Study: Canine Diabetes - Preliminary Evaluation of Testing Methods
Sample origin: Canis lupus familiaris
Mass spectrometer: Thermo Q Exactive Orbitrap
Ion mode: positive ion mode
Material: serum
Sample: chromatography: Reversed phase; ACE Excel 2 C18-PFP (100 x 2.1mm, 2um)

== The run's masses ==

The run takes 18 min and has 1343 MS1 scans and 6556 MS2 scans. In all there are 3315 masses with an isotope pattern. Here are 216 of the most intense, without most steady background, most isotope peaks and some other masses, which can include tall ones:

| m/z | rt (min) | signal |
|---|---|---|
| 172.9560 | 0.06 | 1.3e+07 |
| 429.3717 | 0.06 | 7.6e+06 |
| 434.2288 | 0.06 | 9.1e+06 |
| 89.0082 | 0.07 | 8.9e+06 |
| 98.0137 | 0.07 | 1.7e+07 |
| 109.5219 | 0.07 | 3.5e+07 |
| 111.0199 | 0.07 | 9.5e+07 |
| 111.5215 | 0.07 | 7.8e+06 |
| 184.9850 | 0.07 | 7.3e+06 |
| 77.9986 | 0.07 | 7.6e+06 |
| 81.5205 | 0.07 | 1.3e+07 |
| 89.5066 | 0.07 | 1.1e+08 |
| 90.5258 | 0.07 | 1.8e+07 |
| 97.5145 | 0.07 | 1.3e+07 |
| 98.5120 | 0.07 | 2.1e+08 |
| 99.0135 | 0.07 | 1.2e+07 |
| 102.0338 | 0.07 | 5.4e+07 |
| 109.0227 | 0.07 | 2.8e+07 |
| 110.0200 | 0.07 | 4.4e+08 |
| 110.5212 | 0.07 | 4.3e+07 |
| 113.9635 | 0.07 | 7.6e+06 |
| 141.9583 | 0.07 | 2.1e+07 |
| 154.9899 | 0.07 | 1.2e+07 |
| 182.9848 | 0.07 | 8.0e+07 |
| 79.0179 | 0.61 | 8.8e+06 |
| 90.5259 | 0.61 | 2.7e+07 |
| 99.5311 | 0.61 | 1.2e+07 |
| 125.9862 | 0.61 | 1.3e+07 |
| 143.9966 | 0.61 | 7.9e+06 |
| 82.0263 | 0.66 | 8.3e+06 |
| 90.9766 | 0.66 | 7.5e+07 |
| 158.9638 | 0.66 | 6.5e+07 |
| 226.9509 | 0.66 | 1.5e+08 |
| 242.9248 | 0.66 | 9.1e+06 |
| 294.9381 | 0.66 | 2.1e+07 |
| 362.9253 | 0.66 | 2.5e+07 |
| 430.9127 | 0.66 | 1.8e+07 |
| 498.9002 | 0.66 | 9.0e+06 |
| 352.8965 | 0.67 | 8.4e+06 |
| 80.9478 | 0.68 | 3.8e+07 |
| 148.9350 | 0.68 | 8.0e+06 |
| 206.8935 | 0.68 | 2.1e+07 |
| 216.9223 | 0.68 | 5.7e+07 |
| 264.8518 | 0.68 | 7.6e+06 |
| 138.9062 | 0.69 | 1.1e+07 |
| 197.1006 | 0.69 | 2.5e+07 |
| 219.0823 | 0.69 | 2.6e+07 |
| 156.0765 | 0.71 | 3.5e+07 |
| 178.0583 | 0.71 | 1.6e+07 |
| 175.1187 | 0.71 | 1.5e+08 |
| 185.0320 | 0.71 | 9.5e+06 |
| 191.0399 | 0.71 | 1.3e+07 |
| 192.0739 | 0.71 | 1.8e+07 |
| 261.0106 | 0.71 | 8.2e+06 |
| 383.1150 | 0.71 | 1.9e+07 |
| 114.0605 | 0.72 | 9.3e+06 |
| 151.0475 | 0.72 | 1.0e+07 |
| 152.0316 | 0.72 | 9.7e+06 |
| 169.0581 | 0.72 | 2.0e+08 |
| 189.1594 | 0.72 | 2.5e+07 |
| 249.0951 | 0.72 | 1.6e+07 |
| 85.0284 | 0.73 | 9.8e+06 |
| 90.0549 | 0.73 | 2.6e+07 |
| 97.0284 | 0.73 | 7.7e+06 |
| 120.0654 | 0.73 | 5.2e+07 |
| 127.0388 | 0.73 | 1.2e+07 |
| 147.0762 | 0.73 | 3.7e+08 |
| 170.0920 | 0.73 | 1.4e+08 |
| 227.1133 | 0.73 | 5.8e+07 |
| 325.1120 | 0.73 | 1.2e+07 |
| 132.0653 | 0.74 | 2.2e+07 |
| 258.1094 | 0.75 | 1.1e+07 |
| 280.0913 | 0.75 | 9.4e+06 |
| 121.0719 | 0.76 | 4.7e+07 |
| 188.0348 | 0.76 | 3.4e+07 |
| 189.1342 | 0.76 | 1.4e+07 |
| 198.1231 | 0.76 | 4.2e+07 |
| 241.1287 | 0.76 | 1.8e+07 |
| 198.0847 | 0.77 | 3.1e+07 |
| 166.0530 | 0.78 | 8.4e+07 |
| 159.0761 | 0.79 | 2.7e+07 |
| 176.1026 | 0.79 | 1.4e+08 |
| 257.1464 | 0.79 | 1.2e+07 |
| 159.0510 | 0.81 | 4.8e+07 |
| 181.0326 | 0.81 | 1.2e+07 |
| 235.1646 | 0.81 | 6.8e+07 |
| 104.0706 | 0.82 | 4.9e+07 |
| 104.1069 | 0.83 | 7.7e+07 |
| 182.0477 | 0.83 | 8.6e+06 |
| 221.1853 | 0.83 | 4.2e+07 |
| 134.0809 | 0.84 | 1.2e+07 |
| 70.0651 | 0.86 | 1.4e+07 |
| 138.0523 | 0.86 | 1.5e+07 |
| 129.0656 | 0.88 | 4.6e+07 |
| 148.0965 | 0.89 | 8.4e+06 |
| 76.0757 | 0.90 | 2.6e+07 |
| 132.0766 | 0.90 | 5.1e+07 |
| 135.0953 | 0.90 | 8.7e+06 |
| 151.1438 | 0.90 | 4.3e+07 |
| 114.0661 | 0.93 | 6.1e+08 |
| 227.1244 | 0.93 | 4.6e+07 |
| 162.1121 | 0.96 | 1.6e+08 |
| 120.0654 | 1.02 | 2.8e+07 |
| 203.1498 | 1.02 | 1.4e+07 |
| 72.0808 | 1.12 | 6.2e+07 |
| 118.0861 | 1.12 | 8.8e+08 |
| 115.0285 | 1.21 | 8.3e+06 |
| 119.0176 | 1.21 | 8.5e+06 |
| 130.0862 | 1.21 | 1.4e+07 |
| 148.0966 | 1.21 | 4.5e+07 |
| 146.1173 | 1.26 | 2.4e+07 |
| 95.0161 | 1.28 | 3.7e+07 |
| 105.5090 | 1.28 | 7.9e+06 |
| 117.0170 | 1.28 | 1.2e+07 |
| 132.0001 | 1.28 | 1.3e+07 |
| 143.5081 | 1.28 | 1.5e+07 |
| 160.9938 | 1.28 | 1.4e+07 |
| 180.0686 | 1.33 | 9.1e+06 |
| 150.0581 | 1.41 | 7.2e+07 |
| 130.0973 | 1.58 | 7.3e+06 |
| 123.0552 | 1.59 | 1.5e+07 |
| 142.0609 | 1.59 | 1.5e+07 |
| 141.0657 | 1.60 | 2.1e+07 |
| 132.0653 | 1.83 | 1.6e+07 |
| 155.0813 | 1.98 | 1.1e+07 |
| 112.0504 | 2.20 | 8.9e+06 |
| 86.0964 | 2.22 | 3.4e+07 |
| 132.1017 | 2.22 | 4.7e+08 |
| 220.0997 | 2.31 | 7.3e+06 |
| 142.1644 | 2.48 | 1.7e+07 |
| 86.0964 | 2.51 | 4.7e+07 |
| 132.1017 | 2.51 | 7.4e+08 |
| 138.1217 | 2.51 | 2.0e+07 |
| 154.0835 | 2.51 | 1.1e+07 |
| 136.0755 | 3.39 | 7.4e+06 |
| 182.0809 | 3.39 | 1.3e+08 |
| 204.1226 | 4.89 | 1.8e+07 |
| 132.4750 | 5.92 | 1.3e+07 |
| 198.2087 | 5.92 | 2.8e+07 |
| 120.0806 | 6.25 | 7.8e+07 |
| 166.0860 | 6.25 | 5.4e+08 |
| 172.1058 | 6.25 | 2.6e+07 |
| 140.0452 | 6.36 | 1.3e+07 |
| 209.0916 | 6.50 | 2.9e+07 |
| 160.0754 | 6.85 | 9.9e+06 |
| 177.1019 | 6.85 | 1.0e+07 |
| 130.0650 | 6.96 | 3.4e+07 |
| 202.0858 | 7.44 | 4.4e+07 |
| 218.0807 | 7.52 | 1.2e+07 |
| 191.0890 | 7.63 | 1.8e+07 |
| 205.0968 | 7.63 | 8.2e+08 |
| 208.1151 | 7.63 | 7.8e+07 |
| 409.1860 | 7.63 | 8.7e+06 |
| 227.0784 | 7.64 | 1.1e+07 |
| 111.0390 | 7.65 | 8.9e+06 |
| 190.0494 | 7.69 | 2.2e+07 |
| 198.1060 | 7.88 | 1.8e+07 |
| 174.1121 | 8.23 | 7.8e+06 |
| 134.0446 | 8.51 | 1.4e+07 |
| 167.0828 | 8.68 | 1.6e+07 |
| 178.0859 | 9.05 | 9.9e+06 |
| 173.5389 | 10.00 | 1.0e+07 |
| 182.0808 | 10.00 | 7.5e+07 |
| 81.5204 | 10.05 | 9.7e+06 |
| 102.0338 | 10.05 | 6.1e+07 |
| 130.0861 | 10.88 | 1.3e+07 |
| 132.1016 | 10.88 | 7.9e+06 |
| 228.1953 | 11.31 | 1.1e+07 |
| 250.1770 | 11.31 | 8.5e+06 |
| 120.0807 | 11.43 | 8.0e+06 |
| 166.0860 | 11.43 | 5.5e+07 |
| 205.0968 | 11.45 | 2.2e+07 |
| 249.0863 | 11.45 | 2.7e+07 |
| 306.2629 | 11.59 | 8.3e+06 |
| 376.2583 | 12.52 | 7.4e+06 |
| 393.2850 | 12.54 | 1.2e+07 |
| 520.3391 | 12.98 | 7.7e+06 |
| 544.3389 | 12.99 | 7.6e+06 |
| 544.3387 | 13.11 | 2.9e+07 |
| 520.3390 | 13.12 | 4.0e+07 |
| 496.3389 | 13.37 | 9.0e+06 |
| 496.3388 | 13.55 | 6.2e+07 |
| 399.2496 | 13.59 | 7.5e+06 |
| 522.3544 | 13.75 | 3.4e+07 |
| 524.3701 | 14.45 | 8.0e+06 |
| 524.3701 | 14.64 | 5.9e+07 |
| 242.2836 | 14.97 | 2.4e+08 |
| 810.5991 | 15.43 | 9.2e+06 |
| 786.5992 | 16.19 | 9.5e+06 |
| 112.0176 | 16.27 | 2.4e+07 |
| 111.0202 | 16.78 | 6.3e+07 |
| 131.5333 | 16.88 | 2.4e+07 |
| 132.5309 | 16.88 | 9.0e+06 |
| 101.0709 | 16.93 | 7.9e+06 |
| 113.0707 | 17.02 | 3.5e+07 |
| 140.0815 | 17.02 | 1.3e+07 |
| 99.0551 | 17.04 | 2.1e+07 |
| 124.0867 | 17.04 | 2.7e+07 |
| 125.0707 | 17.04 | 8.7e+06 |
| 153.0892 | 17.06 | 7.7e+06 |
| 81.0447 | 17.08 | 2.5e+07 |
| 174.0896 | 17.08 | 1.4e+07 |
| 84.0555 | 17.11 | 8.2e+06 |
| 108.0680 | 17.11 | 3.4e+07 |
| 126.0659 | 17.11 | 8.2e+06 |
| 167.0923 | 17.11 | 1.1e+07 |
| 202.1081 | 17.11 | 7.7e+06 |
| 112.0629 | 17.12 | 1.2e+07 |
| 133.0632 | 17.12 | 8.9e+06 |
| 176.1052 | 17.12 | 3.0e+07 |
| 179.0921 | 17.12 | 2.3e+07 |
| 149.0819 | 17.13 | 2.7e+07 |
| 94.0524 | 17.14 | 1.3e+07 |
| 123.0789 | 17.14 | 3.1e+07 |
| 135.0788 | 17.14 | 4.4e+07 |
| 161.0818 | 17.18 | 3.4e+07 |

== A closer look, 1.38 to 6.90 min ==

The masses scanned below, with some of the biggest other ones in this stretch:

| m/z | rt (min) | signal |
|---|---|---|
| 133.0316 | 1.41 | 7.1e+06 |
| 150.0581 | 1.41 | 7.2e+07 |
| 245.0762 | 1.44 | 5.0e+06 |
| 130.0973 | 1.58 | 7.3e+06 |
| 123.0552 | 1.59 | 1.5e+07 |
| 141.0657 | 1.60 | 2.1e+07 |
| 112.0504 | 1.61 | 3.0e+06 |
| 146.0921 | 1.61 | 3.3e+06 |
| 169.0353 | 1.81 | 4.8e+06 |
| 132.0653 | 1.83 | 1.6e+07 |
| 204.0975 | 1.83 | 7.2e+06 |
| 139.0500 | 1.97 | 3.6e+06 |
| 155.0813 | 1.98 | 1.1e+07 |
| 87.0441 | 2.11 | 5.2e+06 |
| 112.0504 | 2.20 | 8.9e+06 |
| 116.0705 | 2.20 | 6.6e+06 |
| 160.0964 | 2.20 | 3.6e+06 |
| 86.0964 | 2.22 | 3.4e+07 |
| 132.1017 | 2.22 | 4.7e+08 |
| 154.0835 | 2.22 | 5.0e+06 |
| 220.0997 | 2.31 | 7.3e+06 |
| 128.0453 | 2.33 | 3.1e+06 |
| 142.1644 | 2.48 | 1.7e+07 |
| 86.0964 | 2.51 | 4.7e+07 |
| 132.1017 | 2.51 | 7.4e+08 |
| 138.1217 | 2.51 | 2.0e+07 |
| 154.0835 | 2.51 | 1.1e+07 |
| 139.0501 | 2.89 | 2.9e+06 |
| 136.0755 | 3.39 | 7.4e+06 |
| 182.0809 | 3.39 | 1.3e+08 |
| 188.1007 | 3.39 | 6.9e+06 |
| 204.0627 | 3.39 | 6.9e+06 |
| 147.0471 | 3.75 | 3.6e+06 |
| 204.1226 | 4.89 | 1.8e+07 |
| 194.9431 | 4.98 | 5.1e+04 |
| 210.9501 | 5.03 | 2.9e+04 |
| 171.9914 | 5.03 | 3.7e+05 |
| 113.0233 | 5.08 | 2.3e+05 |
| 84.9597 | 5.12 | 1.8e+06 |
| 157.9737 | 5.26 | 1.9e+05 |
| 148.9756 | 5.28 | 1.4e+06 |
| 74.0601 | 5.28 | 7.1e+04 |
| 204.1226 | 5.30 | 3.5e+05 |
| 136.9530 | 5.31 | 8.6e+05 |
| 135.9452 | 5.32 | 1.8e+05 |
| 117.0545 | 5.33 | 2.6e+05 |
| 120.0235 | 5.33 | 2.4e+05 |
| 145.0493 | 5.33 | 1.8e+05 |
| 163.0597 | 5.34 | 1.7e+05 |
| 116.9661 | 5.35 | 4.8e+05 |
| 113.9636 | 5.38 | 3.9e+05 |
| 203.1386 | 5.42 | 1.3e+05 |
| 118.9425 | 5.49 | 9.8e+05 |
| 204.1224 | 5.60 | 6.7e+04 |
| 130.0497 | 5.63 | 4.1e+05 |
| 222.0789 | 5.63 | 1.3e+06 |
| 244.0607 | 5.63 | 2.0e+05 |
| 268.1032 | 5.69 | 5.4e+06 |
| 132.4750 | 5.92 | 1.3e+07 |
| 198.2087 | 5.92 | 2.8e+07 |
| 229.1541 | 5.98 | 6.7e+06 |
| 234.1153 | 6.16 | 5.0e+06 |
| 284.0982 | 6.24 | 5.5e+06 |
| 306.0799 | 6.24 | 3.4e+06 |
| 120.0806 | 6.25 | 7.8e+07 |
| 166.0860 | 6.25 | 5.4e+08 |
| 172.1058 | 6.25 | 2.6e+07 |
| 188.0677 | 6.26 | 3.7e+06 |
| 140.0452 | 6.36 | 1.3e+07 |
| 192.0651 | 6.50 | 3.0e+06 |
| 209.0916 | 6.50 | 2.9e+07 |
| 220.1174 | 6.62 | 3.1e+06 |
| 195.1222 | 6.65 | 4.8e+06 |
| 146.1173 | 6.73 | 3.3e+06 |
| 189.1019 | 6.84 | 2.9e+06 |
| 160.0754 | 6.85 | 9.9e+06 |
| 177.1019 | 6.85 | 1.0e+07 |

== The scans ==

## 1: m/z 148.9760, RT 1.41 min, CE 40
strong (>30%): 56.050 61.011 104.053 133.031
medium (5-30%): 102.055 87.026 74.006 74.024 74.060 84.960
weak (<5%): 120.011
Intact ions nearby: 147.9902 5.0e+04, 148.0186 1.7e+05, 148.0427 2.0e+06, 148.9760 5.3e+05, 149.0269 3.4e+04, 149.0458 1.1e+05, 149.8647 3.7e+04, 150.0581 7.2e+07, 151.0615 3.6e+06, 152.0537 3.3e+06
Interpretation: Likely inorganic or metal-containing ion. This scan alone may not settle the call.

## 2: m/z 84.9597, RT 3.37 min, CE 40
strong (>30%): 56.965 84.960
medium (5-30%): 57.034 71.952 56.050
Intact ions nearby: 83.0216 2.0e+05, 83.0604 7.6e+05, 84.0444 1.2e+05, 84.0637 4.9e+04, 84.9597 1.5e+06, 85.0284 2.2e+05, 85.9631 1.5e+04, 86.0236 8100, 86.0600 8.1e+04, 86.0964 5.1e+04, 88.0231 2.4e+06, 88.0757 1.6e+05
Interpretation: Likely inorganic or metal-containing ion. This scan alone may not settle the call.

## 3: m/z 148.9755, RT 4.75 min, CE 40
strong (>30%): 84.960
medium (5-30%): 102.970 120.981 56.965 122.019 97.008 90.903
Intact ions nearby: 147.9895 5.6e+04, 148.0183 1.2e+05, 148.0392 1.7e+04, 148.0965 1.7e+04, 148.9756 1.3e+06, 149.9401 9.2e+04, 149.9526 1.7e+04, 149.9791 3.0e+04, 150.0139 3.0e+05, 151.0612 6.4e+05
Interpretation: Likely inorganic or metal-containing ion.

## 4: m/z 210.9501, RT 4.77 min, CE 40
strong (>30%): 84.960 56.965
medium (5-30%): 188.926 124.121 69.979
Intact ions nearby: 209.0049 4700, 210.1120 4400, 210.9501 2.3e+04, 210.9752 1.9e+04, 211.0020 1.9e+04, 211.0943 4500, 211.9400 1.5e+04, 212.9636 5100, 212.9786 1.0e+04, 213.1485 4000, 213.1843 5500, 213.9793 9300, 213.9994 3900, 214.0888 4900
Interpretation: Likely inorganic or metal-containing ion. The spectrum may be mixed.

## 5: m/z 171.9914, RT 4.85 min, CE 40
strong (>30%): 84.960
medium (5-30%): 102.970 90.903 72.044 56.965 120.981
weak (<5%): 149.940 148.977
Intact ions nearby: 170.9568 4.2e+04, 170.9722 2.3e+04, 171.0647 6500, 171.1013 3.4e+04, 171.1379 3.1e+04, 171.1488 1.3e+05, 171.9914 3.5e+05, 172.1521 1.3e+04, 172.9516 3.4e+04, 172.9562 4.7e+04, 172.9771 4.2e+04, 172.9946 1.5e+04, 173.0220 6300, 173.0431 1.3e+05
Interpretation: Likely inorganic or metal-containing ion.

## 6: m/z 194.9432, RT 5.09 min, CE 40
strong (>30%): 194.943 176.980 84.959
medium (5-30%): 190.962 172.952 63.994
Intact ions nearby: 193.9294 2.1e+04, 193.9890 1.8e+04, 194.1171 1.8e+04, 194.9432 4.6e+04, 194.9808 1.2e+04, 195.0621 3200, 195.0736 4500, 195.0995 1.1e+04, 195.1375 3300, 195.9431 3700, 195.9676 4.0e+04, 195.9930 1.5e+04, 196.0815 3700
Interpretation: Likely inorganic or metal-containing ion.

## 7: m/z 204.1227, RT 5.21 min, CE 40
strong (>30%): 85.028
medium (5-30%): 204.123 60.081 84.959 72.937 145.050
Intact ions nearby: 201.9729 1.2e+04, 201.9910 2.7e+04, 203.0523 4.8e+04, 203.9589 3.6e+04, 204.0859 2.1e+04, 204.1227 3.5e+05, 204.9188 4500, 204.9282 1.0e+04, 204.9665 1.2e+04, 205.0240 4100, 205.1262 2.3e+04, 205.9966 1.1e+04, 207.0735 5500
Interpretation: Ion formula C9H18NO4+; adduct and structure open. Class: Carboxylic acids and derivatives.
Annotated peaks: 60.081: C3H10N+; 85.028: C4H5O2+; 145.050: C6H9O4+ loss of C3H9N; 204.123: C9H18NO4+ (precursor)

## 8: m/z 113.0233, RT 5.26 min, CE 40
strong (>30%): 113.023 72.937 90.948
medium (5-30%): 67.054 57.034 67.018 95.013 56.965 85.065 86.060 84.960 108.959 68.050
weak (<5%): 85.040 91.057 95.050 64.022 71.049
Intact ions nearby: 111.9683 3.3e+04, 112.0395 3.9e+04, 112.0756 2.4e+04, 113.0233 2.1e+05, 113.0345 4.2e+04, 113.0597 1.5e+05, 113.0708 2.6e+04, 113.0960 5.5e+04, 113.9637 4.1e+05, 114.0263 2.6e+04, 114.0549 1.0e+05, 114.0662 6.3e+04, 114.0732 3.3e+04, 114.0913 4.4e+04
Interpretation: Best ion formula, uncertain: C5H5O3+. This spectrum alone may not be enough to confirm it. The spectrum may be mixed.

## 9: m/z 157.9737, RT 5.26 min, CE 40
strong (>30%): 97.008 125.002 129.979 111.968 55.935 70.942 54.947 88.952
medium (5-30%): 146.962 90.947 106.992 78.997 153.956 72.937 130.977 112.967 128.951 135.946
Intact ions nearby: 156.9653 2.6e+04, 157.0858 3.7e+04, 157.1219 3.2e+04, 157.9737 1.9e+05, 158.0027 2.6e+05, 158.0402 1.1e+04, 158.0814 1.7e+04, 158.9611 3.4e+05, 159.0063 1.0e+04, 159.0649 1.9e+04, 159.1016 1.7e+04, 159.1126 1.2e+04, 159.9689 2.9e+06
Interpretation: Likely inorganic or metal-containing ion. The spectrum may be mixed.

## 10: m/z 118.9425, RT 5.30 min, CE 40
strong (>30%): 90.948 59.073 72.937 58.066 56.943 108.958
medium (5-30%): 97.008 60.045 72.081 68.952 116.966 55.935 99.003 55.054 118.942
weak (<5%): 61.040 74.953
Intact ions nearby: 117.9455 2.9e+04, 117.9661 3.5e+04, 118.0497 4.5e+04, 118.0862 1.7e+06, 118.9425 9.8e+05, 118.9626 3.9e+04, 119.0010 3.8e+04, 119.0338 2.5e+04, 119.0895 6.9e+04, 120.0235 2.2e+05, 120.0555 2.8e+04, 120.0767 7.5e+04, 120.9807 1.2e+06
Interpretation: Likely iron adduct ion: FeCH3O3+.

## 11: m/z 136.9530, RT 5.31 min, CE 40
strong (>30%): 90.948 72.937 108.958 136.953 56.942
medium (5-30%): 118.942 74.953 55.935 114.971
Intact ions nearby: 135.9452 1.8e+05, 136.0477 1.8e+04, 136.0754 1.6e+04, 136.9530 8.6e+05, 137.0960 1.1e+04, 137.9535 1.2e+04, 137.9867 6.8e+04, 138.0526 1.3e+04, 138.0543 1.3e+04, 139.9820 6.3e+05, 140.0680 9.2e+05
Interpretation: Likely inorganic or metal-containing ion.

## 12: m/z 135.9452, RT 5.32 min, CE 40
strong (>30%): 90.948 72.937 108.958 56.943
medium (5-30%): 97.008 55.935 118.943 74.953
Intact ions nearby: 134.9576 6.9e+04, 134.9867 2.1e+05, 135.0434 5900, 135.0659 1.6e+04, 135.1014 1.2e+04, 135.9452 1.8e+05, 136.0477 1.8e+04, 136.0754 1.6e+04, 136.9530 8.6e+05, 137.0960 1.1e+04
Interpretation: Likely inorganic or metal-containing ion.

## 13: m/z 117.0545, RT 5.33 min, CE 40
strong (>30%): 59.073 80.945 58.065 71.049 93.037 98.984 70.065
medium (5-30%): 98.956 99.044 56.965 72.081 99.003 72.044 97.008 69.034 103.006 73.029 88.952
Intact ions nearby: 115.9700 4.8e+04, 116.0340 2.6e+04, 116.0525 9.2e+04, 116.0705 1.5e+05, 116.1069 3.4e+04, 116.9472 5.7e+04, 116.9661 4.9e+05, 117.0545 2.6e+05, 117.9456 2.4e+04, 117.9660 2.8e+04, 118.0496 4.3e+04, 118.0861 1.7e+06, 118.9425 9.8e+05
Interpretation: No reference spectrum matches. No confident formula. Neutral losses: CH2O2 to 71.049. The spectrum may be mixed.

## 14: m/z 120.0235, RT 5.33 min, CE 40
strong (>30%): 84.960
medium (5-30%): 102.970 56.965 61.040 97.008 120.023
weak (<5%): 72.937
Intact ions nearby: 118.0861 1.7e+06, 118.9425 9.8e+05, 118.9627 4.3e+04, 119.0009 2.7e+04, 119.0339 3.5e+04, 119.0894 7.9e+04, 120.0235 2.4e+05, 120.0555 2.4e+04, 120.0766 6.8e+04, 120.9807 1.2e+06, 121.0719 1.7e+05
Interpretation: Likely inorganic or metal-containing ion.

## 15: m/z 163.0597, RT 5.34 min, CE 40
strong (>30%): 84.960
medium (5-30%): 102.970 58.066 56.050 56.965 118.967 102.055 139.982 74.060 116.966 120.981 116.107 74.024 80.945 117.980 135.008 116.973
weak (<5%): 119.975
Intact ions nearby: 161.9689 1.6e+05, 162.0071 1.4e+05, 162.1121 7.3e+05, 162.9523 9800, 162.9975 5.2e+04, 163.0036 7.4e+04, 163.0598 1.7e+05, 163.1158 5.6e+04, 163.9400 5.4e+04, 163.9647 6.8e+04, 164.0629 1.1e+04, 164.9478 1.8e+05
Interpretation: Best ion formula, uncertain: C6H11O5+. This ion alone may not settle the call. Much of the strong signal is not assigned to this ion. The spectrum may be mixed.

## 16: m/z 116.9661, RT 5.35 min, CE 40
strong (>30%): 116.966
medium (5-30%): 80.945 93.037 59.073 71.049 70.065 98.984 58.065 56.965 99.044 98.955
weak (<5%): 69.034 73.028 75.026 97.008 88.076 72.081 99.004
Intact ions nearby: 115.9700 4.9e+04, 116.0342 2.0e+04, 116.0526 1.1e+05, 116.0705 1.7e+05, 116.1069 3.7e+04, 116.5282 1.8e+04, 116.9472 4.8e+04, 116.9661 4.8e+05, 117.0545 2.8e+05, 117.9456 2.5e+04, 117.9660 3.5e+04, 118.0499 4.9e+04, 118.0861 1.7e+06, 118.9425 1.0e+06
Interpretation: Likely inorganic or metal-containing ion. This scan alone may not settle the call.

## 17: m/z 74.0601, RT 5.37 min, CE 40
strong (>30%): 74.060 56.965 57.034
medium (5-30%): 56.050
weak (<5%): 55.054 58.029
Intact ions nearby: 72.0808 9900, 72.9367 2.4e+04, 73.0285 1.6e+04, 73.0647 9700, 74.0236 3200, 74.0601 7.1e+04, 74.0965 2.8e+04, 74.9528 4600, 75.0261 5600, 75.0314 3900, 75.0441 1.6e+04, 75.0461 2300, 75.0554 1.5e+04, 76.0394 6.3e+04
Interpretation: C3H8NO+; most likely C3H7NO as [M+H]+. No structure assigned.
Annotated peaks: 56.050: C3H6N+ loss of H2O; 57.034: C3H5O+ loss of NH3; 58.029: C2H4NO+ loss of CH4; 74.060: C3H8NO+ (precursor)
Structure candidates for C3H7NO [M+H]+, most likely first: Aminoacetone, CC(=O)CN: 43%; Propanamide, CCC(N)=O: 4%; 3-Aminopropanal, NCCC=O: 3%; none of these: 50%

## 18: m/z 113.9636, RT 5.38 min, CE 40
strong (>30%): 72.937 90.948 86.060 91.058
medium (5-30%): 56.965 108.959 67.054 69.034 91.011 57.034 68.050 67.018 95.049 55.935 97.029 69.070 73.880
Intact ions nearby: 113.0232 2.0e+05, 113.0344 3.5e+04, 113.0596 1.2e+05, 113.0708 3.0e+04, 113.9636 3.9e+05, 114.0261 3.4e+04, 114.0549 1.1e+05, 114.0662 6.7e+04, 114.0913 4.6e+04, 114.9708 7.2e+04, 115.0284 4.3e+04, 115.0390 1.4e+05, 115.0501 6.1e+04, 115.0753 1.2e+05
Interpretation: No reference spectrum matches. No confident formula.

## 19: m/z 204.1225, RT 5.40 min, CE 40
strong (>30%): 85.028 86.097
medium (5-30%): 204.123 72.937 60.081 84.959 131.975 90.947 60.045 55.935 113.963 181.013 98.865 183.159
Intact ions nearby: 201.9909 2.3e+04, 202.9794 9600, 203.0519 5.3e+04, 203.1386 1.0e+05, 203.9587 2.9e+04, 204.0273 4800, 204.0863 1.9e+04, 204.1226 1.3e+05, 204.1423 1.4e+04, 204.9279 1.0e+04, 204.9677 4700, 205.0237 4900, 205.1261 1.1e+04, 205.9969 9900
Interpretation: Ion formula C9H18NO4+; adduct and structure open.
Annotated peaks: 60.045: C2H6NO+; 60.081: C3H10N+; 85.028: C4H5O2+; 86.097: C5H12N+; 204.123: C9H18NO4+ (precursor)

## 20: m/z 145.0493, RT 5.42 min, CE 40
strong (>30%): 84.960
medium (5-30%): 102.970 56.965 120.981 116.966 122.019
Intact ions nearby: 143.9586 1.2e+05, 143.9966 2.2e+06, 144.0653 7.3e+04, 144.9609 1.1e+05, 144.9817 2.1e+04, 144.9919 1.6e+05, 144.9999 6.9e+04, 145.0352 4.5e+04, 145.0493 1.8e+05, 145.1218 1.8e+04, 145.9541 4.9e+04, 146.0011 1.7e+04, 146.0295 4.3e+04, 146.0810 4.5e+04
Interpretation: Best ion formula, uncertain: C6H9O4+. Much of the strong signal is not assigned to this ion. The spectrum may be mixed.

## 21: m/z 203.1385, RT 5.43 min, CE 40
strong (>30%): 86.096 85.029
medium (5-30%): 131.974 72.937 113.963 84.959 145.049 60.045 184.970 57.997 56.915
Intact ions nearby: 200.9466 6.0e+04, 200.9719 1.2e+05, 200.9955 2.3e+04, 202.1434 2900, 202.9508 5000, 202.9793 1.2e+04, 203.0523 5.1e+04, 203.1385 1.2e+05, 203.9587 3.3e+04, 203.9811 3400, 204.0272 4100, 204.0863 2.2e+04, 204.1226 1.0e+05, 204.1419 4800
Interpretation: Best ion formula, uncertain: C9H19N2O3+. This spectrum alone may not be enough to confirm it.
Annotated peaks: 60.045: C2H6NO+; 85.029: C4H5O2+; 86.096: C5H12N+

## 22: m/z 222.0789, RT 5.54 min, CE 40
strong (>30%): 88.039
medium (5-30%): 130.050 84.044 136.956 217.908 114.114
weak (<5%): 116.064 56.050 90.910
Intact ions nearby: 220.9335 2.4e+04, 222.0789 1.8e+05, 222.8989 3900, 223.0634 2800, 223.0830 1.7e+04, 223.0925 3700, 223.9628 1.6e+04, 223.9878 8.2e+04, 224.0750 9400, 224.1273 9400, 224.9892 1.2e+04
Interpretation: C8H16NO4S+; most likely C8H15NO4S as [M+H]+. No structure assigned. Class: Carboxylic acids and derivatives.
Annotated peaks: 56.050: C3H6N+; 84.044: C4H6NO+; 88.039: C3H6NO2+; 130.050: C5H8NO3+ loss of C3H8OS

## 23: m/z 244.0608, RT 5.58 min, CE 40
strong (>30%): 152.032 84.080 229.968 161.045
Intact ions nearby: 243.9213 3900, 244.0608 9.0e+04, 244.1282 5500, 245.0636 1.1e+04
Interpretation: Elutes with scan 22, and the two masses fit one molecule, C8H15NO4S, as [M+H]+ there and [M+Na]+ here. So this ion is probably C8H15NNaO4S+.
Annotated peaks: 84.080: C5H10N+; 152.032: C5H7NNaO3+ loss of C3H8OS

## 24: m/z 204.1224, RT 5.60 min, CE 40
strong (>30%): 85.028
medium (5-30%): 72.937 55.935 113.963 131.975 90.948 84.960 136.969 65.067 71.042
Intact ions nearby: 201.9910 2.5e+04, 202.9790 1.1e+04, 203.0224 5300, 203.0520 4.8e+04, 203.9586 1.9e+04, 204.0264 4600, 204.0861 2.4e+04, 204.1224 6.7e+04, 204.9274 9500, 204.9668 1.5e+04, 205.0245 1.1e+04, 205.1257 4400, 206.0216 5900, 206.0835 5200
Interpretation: Ion formula C9H18NO4+; adduct and structure open.
Annotated peaks: 85.028: C4H5O2+

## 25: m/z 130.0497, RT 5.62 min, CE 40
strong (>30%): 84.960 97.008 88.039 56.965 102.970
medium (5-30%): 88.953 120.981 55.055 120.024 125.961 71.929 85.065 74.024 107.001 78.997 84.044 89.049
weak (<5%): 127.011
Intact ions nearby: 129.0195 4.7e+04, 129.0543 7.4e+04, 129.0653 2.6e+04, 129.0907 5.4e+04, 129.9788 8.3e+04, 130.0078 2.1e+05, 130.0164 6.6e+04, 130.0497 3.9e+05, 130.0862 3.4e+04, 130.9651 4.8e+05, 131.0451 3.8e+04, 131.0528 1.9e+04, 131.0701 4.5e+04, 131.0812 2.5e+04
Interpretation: Ion formula C5H8NO3+; adduct and structure open. May be an in-source fragment. Much of the strong signal is not assigned to this ion. The spectrum may be mixed.

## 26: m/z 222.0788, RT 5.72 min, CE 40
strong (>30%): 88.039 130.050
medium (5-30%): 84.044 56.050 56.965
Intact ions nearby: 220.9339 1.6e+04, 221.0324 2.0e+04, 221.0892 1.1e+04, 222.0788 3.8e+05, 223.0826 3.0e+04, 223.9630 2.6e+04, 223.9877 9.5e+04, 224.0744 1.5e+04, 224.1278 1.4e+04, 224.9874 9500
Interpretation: C8H16NO4S+; most likely C8H15NO4S as [M+H]+. No structure assigned. Class: Carboxylic acids and derivatives.
Annotated peaks: 56.050: C3H6N+; 84.044: C4H6NO+; 88.039: C3H6NO2+; 130.050: C5H8NO3+ loss of C3H8OS

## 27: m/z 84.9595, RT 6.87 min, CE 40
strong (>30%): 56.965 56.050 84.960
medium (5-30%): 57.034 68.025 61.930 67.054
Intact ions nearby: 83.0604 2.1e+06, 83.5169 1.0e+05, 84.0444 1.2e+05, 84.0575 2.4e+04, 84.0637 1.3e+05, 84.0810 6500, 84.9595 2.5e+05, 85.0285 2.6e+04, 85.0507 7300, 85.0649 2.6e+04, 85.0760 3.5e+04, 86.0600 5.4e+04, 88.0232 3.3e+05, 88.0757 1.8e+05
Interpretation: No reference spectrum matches. No confident formula. Neutral losses: CO to 56.965.

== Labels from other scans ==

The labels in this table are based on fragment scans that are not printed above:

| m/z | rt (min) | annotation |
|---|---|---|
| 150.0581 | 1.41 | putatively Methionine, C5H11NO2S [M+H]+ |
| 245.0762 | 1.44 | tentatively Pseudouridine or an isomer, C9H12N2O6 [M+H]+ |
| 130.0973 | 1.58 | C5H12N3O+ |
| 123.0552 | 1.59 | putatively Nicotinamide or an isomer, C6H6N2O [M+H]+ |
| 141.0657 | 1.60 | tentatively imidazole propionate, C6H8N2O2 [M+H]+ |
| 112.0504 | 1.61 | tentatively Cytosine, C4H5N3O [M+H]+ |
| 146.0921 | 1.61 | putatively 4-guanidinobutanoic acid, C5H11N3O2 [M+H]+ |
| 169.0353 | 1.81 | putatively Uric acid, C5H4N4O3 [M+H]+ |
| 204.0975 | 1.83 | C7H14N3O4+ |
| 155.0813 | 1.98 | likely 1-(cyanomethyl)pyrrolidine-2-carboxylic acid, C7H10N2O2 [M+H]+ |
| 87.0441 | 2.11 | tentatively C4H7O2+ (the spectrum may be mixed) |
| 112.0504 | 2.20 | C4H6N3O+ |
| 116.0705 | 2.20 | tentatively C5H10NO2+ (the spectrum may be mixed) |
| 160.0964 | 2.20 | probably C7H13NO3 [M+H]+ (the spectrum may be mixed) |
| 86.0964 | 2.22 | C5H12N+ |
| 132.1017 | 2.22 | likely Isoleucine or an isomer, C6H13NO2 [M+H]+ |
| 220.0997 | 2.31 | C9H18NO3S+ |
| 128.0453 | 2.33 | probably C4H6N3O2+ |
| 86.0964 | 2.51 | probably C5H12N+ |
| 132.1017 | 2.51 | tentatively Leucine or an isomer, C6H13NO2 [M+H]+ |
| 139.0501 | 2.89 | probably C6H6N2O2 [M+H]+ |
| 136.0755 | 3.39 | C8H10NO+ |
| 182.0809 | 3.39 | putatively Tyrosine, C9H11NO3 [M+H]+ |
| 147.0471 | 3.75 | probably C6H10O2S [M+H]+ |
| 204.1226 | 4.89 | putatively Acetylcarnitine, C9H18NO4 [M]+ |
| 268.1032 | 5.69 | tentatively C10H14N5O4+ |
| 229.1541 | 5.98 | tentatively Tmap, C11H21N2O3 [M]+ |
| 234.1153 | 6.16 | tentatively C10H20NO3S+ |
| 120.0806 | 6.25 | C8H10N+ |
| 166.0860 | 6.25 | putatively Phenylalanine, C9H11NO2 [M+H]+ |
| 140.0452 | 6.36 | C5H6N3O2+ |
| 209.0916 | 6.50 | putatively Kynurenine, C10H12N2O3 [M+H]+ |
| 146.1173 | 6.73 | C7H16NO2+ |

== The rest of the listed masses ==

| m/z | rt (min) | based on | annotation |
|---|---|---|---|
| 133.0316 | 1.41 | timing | probably [M+H-NH3]+ of the molecule that gives 150.0581 (putatively Methionine) |
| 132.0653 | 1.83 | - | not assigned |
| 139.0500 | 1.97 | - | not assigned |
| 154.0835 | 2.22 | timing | probably [M+Na]+ of the molecule that gives 132.1017 (likely Isoleucine or an isomer) |
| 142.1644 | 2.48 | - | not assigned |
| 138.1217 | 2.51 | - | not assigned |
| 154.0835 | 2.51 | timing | probably [M+Na]+ of the molecule that gives 132.1017 (tentatively Leucine or an isomer) |
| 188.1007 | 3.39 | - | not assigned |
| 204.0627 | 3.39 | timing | probably [M+Na]+ of the molecule that gives 182.0809 (putatively Tyrosine) |
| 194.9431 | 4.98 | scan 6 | probably an inorganic or metal-containing ion |
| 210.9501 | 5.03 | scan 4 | probably an inorganic or metal-containing ion |
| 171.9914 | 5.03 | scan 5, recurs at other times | probably an inorganic or metal-containing ion (perhaps background, or a peak's tail) |
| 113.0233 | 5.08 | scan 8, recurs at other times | tentatively C5H5O3+ (the spectrum may be mixed) (perhaps background, or a peak's tail) |
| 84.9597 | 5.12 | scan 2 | probably an inorganic or metal-containing ion |
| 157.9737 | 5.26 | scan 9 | probably an inorganic or metal-containing ion |
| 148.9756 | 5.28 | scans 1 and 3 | probably an inorganic or metal-containing ion |
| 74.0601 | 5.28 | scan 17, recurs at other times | probably C3H7NO [M+H]+ (perhaps background, or a peak's tail) |
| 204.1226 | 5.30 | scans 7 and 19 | C9H18NO4+ |
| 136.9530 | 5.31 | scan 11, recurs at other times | probably an inorganic or metal-containing ion (perhaps background, or a peak's tail) |
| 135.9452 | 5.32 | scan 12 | probably an inorganic or metal-containing ion |
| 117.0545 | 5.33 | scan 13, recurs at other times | not assigned (perhaps background, or a peak's tail) |
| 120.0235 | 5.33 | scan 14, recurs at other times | probably an inorganic or metal-containing ion (perhaps background, or a peak's tail) |
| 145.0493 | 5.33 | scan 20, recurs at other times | tentatively C6H9O4+ (the spectrum may be mixed) (perhaps background, or a peak's tail) |
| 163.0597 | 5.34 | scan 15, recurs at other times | tentatively C6H11O5+ (the spectrum may be mixed) (perhaps background, or a peak's tail) |
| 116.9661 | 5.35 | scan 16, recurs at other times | probably an inorganic or metal-containing ion (perhaps background, or a peak's tail) |
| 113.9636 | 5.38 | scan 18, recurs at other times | not assigned (perhaps background, or a peak's tail) |
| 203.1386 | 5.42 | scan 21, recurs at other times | tentatively C9H19N2O3+ (perhaps background, or a peak's tail) |
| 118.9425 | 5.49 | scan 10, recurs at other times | probably an iron adduct ion (perhaps background, or a peak's tail) |
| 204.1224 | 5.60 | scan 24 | C9H18NO4+ |
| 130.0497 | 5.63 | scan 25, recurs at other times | probably C5H8NO3+ (the spectrum may be mixed) (perhaps background, or a peak's tail) |
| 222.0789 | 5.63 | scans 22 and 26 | probably C8H15NO4S [M+H]+ |
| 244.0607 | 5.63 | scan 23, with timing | probably [M+Na]+ of the molecule that gives 222.0789 (C8H15NO4S) |
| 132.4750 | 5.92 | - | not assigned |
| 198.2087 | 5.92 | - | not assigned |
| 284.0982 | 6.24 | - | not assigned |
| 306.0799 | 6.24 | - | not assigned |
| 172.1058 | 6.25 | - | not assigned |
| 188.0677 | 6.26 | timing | probably [M+Na]+ of the molecule that gives 166.0860 (putatively Phenylalanine) |
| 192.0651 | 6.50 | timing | probably [M+H-NH3]+ of the molecule that gives 209.0916 (putatively Kynurenine) |
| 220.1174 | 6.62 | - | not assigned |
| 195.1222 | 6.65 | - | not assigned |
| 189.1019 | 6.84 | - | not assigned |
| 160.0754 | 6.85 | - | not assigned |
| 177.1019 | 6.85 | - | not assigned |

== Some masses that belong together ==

- At 1.41 min, 2 masses probably come from one molecule, putatively Methionine (C5H11NO2S): 150.0581 [M+H]+ and 133.0316 [M+H-NH3]+.
- At 2.22 min, 2 masses probably come from one molecule, likely Isoleucine or an isomer (C6H13NO2): 132.1017 [M+H]+ and 154.0835 [M+Na]+.
- At 2.51 min, 2 masses probably come from one molecule, tentatively Leucine or an isomer (C6H13NO2): 132.1017 [M+H]+ and 154.0835 [M+Na]+.
- At 3.39 min, 2 masses probably come from one molecule, putatively Tyrosine (C9H11NO3): 182.0809 [M+H]+ and 204.0627 [M+Na]+.
- At 5.63 min, 2 masses probably come from one molecule, C8H15NO4S: 222.0789 [M+H]+ and 244.0607 [M+Na]+.
- At 6.25 min, 2 masses probably come from one molecule, putatively Phenylalanine (C9H11NO2): 166.0860 [M+H]+ and 188.0677 [M+Na]+.
- At 6.50 min, 2 masses probably come from one molecule, putatively Kynurenine (C10H12N2O3): 209.0916 [M+H]+ and 192.0651 [M+H-NH3]+.